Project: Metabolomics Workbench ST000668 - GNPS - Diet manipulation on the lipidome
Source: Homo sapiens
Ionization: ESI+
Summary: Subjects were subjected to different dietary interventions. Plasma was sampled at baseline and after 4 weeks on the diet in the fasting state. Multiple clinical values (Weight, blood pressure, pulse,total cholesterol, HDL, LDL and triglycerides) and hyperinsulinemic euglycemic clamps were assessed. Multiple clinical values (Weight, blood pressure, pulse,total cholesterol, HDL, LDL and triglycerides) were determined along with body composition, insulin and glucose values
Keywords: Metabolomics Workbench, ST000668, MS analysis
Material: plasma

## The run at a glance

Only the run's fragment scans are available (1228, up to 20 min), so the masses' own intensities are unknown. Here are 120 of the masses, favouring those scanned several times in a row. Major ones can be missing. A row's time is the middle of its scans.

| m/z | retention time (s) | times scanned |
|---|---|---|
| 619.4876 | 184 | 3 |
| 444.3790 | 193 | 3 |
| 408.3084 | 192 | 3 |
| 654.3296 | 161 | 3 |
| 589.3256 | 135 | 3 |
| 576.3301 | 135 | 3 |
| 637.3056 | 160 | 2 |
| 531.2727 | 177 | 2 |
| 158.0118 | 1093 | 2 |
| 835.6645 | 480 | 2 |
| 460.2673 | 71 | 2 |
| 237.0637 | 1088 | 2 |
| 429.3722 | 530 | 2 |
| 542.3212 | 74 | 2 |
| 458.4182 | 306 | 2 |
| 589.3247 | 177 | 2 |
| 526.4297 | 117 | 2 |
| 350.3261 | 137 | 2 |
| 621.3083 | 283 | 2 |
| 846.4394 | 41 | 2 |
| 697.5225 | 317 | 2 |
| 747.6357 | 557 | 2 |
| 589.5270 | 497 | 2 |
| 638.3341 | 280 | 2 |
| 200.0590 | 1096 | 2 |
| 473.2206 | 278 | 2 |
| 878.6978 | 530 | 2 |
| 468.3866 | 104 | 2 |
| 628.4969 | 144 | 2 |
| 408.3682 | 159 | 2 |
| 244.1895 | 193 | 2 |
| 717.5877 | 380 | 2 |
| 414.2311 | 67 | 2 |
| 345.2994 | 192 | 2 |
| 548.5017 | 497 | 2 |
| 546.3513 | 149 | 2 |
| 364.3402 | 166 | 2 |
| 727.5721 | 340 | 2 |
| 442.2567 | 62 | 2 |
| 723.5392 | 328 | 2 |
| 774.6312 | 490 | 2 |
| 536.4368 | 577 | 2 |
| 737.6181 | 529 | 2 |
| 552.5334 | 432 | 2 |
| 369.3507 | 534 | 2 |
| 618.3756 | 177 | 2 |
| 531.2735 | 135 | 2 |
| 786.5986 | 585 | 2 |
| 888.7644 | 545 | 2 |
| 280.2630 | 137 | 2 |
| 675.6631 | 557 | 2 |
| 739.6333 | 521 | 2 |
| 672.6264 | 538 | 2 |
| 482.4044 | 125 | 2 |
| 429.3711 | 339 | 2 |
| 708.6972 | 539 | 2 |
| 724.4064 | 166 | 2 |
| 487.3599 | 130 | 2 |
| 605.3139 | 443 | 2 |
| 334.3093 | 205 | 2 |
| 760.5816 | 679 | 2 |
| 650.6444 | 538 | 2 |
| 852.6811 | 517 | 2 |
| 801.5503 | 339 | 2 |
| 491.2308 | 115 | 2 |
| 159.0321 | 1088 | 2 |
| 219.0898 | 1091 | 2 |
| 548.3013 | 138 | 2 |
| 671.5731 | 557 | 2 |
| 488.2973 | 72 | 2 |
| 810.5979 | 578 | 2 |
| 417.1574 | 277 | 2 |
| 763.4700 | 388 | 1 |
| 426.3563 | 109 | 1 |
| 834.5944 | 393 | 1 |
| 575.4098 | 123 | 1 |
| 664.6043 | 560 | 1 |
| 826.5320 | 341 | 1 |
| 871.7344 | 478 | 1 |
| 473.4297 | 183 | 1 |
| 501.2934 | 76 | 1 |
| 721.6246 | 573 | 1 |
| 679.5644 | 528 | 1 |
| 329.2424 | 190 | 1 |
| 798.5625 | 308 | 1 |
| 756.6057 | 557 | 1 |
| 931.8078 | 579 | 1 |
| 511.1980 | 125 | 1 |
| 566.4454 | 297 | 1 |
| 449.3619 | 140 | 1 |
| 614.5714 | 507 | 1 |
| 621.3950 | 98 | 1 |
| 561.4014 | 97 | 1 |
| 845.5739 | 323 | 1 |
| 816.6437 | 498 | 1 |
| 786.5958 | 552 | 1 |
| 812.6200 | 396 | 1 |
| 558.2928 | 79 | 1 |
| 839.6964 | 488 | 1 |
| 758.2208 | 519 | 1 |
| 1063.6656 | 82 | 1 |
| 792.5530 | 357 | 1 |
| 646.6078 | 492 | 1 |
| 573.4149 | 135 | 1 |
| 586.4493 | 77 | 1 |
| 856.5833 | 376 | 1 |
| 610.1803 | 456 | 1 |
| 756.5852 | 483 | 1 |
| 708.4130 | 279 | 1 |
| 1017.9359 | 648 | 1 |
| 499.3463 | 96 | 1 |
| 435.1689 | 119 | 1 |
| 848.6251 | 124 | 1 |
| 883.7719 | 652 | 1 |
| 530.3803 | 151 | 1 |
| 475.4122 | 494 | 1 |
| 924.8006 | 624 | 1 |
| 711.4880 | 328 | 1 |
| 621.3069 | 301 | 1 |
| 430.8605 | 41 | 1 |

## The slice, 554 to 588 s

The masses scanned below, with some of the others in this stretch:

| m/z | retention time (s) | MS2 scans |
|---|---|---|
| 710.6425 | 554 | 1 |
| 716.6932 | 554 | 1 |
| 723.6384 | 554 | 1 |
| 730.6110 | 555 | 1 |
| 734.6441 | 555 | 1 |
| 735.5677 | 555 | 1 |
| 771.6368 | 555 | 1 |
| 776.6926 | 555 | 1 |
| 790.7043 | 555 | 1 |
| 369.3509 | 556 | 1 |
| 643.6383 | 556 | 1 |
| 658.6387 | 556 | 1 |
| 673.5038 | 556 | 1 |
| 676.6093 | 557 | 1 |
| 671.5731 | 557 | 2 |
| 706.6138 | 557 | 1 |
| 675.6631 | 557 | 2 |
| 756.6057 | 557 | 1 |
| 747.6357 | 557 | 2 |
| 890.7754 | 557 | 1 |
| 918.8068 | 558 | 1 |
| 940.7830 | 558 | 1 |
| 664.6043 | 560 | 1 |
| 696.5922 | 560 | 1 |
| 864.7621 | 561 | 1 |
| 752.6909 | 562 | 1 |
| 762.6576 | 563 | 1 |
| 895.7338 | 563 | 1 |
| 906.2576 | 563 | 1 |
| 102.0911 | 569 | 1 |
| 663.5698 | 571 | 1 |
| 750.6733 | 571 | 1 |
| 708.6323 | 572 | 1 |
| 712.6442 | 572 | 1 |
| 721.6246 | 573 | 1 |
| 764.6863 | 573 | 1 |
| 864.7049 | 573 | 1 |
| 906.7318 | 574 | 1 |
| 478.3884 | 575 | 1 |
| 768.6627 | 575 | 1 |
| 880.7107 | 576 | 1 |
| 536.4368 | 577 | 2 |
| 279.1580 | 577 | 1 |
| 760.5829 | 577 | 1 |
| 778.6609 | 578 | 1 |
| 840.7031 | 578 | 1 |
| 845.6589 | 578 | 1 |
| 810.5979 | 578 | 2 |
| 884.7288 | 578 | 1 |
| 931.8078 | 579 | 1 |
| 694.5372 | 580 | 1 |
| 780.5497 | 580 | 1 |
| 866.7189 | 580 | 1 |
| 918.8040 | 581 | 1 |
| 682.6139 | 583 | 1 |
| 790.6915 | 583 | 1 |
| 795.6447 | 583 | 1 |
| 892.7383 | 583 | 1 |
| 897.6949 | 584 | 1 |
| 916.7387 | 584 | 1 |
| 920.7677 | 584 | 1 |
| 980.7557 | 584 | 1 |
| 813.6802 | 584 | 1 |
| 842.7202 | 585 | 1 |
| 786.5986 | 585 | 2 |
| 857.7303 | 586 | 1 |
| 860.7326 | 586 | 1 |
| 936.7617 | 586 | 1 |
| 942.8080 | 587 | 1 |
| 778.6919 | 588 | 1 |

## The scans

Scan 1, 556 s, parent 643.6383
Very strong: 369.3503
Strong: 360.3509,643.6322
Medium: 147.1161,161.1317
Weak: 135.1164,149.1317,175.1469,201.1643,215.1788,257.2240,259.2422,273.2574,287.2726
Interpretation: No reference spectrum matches. Tentative formulas, best first: C44H83O2+, score 0.49. Small ions: 161.1317 C12H17+, 147.1161 C11H15+.

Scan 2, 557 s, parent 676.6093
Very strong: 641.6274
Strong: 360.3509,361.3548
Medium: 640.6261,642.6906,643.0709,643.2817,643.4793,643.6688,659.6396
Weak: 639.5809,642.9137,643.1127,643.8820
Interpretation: Likely inorganic or metal-containing ion.

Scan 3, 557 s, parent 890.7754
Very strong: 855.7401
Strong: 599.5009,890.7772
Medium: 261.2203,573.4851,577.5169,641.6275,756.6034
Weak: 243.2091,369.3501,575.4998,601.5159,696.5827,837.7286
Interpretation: Ion C55H104NO7+, likely [M+NH4]+ of C55H100O7; structure open. Likely class: Glycerolipids.
Peak formulas, by exact mass:
  890.7772: C55H104NO7+ precursor
  855.7401: C55H99O6+ (H2O + NH3 lost)
  837.7286: C55H97O5+ (2 H2O + NH3 lost)
  577.5169: C37H69O4+
  573.4851: C37H65O4+
  261.2203: C18H29O+

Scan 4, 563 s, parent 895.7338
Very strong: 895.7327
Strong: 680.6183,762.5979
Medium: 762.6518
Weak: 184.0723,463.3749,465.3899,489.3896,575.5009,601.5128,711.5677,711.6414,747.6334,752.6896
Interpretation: The ion is C55H100NaO7+. Another ion of the same compound would help confirm this.

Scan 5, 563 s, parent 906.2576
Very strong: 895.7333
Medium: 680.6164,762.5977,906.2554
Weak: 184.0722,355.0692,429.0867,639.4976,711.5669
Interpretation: Likely siloxane background ion. A better scan would help confirm this.

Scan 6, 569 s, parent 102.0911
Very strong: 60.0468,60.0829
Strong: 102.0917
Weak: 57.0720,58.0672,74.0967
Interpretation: Ion formula probably C5H12NO+.

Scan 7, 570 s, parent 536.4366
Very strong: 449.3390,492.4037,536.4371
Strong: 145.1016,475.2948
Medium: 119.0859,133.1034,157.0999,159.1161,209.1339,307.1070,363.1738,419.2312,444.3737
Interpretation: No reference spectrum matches. No confident formula. Small ions: 159.1161 C12H15+, 145.1016 C11H13+, 119.0859 C9H11+.

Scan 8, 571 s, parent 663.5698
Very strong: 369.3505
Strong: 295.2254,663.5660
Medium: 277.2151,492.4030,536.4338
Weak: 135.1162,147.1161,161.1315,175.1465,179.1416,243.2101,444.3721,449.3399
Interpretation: Ion C45H75O3+, likely [M+H]+ of C45H74O3; structure open. Likely class: Steroids and steroid derivatives.
Peak formulas, by exact mass:
  663.5660: C45H75O3+ precursor
  369.3505: C27H45+
  295.2254: C18H31O3+
  277.2151: C18H29O2+
Chance of each structure for C45H74O3 [M+H]+:
  CCCCCc1oc(CCCCCCC(=O)OC2CCC3(C)C(=CCC4C3CCC3(C)C(C(C)CCCC(C)C)CCC43)C2)c(C)c1C 0.14
  other 0.86

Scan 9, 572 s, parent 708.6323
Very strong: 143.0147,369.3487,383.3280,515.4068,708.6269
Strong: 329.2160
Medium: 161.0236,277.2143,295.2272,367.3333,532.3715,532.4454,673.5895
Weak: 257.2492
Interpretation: Ion formula probably C47H82NO3+. A better scan would help confirm this.

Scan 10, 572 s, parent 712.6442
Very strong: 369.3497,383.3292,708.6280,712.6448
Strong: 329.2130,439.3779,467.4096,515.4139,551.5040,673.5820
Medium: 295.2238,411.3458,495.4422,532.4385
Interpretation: Ion formula probably C43H86NO6+. Likely class: Glycerolipids.
Peak formulas, by exact mass:
  712.6448: C43H86NO6+ precursor
  551.5040: C35H67O4+
  495.4422: C31H59O4+
  467.4096: C29H55O4+
  439.3779: C27H51O4+
  411.3458: C25H47O4+
  383.3292: C27H43O+
  369.3497: C27H45+

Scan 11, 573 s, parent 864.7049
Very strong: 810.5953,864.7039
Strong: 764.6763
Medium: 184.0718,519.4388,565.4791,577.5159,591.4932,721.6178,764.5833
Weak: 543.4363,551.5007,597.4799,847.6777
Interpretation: Ion formula probably C55H94NO6+.

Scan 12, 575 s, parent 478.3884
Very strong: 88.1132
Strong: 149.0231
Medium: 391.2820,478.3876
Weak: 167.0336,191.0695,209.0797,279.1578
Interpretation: Ion formula probably C29H52NO4+.

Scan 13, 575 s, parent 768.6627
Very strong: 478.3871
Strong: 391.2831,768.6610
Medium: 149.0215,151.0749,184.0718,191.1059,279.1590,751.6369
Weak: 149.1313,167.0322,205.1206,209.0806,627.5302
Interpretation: Ion formula probably C53H86NO2+. A better scan would help confirm this. Some main peaks are unassigned, so the spectrum may be mixed.

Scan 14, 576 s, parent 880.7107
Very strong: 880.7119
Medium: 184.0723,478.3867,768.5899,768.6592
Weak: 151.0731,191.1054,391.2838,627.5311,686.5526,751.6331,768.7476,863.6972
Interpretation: ether phosphatidylcholine; PC O-44:4; C52H98NO7P; [M+H]+. Sum composition; the individual chains are not resolved.
Peak formulas, by exact mass:
  880.7119: C52H99NO7P+ precursor
  768.6592: C46H91NO5P+
  768.5899: C44H83NO7P+
  751.6331: C46H88O5P+
  478.3867: C29H52NO4+
  391.2838: C24H39O4+
  191.1054: C12H15O2+
  184.0723: C5H15NO4P+

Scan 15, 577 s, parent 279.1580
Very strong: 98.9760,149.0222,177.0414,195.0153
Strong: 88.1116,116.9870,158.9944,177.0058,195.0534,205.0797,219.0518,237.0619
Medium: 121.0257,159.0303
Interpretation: Ion C16H23O4+, likely [M+H]+ of C16H22O4; structure open. Some main peaks are unassigned, so the spectrum may be mixed.

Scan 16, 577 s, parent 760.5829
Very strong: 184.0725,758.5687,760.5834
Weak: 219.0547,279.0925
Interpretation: The ion is C42H83NO8P+.

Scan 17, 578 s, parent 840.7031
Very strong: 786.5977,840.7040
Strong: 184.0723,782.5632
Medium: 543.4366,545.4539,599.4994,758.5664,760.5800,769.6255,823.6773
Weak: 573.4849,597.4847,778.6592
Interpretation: The ion is C53H94NO6+. Some main peaks are unassigned, so the spectrum may be mixed.

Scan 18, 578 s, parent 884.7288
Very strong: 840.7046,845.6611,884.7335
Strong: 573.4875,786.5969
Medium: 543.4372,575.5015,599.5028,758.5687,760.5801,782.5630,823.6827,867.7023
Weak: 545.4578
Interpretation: Ion formula probably C55H98NO7+. Another ion of the same compound would help confirm this. Some main peaks are unassigned, so the spectrum may be mixed.

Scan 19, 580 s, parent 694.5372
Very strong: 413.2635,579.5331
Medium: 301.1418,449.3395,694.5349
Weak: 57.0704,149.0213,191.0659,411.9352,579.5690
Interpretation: Ion C37H77NO8P+, likely [M+NH4]+ of C37H73O8P; structure open. Likely class: Glycerophospholipids.
Peak formulas, by exact mass:
  694.5349: C37H77NO8P+ precursor
  449.3395: C24H50O5P+
  413.2635: C19H42O7P+

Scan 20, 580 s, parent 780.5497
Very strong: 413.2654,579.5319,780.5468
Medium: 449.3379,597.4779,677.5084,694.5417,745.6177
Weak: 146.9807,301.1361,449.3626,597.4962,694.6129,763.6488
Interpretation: Ion formula probably C42H80NNaO8P+. Likely class: Glycerophospholipids.
Peak formulas, by exact mass:
  780.5468: C42H80NNaO8P+ precursor
  449.3626: C28H49O4+
  449.3379: C24H50O5P+
  146.9807: C2H5NaO4P+

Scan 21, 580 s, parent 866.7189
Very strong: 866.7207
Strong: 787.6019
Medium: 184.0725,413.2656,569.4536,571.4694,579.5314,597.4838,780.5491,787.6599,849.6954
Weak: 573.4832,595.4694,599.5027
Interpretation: Lipid: TG 52:7 (C55H92O6, [M+NH4]+).
Peak formulas, by exact mass:
  866.7207: C55H96NO6+ precursor
  849.6954: C55H93O6+ (NH3 lost)
  787.6599: C53H87O4+
  599.5027: C39H67O4+
  597.4838: C39H65O4+
  595.4694: C39H63O4+
  579.5314: C37H71O4+
  573.4832: C37H65O4+
  571.4694: C37H63O4+
  569.4536: C37H61O4+
  413.2656: C26H37O4+

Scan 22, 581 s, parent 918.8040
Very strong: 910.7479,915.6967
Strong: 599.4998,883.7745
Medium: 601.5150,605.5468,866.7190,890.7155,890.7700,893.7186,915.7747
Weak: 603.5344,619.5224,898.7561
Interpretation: Ion formula probably C57H108NO7+. A better scan would help confirm this. Some main peaks are unassigned, so the spectrum may be mixed.

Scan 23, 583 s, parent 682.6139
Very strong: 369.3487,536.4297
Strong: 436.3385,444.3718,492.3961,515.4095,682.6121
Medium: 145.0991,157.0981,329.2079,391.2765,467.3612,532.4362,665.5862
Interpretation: The ion is C45H80NO3+. A better scan would help confirm this. Some main peaks are unassigned, so the spectrum may be mixed.

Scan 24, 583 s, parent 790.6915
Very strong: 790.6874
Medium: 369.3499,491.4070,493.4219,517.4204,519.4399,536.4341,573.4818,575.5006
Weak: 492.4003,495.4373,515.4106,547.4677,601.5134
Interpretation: The ion is C49H92NO6+. Likely class: Glycerolipids.
Peak formulas, by exact mass:
  790.6874: C49H92NO6+ precursor
  575.5006: C37H67O4+
  547.4677: C35H63O4+
  519.4399: C33H59O4+
  495.4373: C31H59O4+
  493.4219: C31H57O4+
  492.4003: C30H54NO4+
  491.4070: C31H55O4+
  369.3499: C27H45+

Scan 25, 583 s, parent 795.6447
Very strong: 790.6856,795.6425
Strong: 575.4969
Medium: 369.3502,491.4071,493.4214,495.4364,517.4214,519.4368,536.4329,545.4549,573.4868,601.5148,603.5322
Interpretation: Ion formula probably C49H88NaO6+.

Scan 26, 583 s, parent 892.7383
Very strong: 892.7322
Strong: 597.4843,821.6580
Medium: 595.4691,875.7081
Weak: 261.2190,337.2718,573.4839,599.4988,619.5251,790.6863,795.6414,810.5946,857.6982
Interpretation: triacylglycerol; TG 54:8; C57H94O6; [M+NH4]+. Only the total of carbons and double bonds is known.
Peak formulas, by exact mass:
  892.7322: C57H98NO6+ precursor
  875.7081: C57H95O6+ (NH3 lost)
  821.6580: C53H89O6+ (C4H9N lost)
  599.4988: C39H67O4+
  597.4843: C39H65O4+
  595.4691: C39H63O4+

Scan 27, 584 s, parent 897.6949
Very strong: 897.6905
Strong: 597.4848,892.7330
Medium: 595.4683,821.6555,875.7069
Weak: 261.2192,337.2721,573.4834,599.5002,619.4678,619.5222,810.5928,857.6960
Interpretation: Appears at about the same time as scan 26, and together they fit one molecule, C57H94O6, as [M+NH4]+ there and [M+Na]+ here. So this ion is probably C57H94NaO6+.

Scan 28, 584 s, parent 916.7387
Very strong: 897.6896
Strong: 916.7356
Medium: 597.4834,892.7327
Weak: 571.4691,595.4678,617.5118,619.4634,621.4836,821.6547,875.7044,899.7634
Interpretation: The ion is C59H98NO6+. Some main peaks are unassigned, so the spectrum may be mixed.

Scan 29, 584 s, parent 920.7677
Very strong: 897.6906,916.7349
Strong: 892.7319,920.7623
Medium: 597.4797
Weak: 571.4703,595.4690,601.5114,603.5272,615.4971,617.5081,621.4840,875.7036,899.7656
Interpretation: The ion is C59H102NO6+. Some main peaks are unassigned, so the spectrum may be mixed.

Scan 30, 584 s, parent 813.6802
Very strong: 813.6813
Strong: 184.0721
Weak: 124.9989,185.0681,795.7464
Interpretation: Lipid SM 42:2;O2 (C47H93N2O6P, [M+H]+); chains and positions are not fixed.
Peak formulas, by exact mass:
  813.6813: C47H94N2O6P+ precursor
  184.0721: C5H15NO4P+

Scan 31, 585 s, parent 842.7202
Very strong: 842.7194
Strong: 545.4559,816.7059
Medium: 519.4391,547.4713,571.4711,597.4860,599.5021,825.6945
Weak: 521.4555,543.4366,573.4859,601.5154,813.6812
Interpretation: The ion is C53H96NO6+. Likely class: Glycerolipids.
Peak formulas, by exact mass:
  842.7194: C53H96NO6+ precursor
  825.6945: C53H93O6+ (NH3 lost)
  816.7059: C51H94NO6+ (C2H2 lost)
  601.5154: C39H69O4+
  599.5021: C39H67O4+
  597.4860: C39H65O4+
  573.4859: C37H65O4+
  571.4711: C37H63O4+
  547.4713: C35H63O4+
  545.4559: C35H61O4+
  543.4366: C35H59O4+
  521.4555: C33H61O4+
  519.4391: C33H59O4+

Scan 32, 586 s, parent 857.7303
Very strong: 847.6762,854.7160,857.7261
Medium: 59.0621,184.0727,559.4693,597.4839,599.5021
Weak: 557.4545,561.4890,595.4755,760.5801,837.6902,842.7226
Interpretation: Ion formula probably C53H97N2O6+. Another ion of the same compound would help confirm this.

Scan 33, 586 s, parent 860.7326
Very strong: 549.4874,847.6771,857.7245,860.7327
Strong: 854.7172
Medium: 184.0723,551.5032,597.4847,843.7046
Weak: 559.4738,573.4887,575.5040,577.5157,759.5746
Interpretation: Ion formula probably C53H98NO7+. Another ion of the same compound would help confirm this. Some main peaks are unassigned, so the spectrum may be mixed.

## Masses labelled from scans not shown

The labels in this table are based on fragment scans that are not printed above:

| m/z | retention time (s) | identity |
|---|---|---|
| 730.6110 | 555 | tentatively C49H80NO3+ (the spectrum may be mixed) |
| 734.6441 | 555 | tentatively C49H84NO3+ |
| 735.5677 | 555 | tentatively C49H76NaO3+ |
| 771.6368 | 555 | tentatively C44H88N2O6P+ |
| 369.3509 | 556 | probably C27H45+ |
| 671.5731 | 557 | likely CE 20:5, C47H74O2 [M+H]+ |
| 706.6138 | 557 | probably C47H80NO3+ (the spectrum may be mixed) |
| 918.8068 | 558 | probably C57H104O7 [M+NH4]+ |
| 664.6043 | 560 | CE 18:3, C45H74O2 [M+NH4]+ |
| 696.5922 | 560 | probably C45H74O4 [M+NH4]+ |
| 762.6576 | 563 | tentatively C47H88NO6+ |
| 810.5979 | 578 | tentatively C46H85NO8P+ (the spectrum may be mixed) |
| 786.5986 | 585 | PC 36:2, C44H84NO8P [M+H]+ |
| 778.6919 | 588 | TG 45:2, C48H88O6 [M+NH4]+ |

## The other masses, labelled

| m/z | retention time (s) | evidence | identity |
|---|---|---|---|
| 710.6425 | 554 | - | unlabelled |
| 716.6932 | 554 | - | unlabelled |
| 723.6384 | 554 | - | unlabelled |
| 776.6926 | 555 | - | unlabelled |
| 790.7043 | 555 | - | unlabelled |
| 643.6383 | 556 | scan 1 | unlabelled |
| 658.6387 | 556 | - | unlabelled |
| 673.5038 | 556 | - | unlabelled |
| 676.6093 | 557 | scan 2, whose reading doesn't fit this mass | unlabelled |
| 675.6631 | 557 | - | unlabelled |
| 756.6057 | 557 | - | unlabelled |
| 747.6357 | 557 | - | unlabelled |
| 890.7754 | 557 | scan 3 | probably C55H100O7 [M+NH4]+ |
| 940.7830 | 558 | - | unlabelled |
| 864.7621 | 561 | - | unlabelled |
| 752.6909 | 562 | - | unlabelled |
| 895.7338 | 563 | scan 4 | probably C55H100NaO7+ |
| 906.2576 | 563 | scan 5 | probably a siloxane background ion |
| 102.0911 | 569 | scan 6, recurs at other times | tentatively C5H12NO+ (perhaps background, or a peak's tail) |
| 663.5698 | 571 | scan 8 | probably C45H74O3 [M+H]+ |
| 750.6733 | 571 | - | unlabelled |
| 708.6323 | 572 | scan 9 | tentatively C47H82NO3+ |
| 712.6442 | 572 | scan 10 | tentatively C43H86NO6+ |
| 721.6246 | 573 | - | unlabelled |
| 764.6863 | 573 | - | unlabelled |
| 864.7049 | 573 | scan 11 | tentatively C55H94NO6+ |
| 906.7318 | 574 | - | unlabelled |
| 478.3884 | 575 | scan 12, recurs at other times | tentatively C29H52NO4+ (perhaps background, or a peak's tail) |
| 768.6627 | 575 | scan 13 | tentatively C53H86NO2+ (the spectrum may be mixed) |
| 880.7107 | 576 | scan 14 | PC O-44:4, C52H98NO7P [M+H]+ |
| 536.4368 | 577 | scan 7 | unlabelled |
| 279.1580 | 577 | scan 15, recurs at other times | probably C16H22O4 [M+H]+ (the spectrum may be mixed) (perhaps background, or a peak's tail) |
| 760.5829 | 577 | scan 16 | probably C42H83NO8P+ |
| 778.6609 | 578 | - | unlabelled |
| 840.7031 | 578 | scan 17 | probably C53H94NO6+ (the spectrum may be mixed) |
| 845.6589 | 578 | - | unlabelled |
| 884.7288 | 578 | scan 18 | tentatively C55H98NO7+ (the spectrum may be mixed) |
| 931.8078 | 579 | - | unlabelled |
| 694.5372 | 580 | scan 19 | probably C37H73O8P [M+NH4]+ |
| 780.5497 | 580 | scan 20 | tentatively C42H80NNaO8P+ |
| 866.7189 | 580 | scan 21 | TG 52:7, C55H92O6 [M+NH4]+ |
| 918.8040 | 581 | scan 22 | tentatively C57H108NO7+ (the spectrum may be mixed) |
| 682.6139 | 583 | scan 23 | probably C45H80NO3+ (the spectrum may be mixed) |
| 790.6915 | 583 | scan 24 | C49H92NO6+ |
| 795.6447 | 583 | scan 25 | tentatively C49H88NaO6+ |
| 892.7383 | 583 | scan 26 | TG 54:8, C57H94O6 [M+NH4]+ |
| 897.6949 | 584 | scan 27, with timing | probably [M+Na]+ of the molecule that gives 892.7383 (TG 54:8) |
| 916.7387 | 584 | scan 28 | probably C59H98NO6+ (the spectrum may be mixed) |
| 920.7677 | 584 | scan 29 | probably C59H102NO6+ (the spectrum may be mixed) |
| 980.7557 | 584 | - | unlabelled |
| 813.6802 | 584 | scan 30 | SM 42:2;O2, C47H93N2O6P [M+H]+ |
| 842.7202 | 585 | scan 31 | C53H96NO6+ |
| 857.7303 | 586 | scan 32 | tentatively C53H97N2O6+ |
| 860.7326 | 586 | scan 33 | tentatively C53H98NO7+ (the spectrum may be mixed) |
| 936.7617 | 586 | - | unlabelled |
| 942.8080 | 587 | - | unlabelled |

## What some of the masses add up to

- At 583 s, 2 masses probably come from one molecule, TG 54:8 (C57H94O6): 892.7383 [M+NH4]+ and 897.6949 [M+Na]+.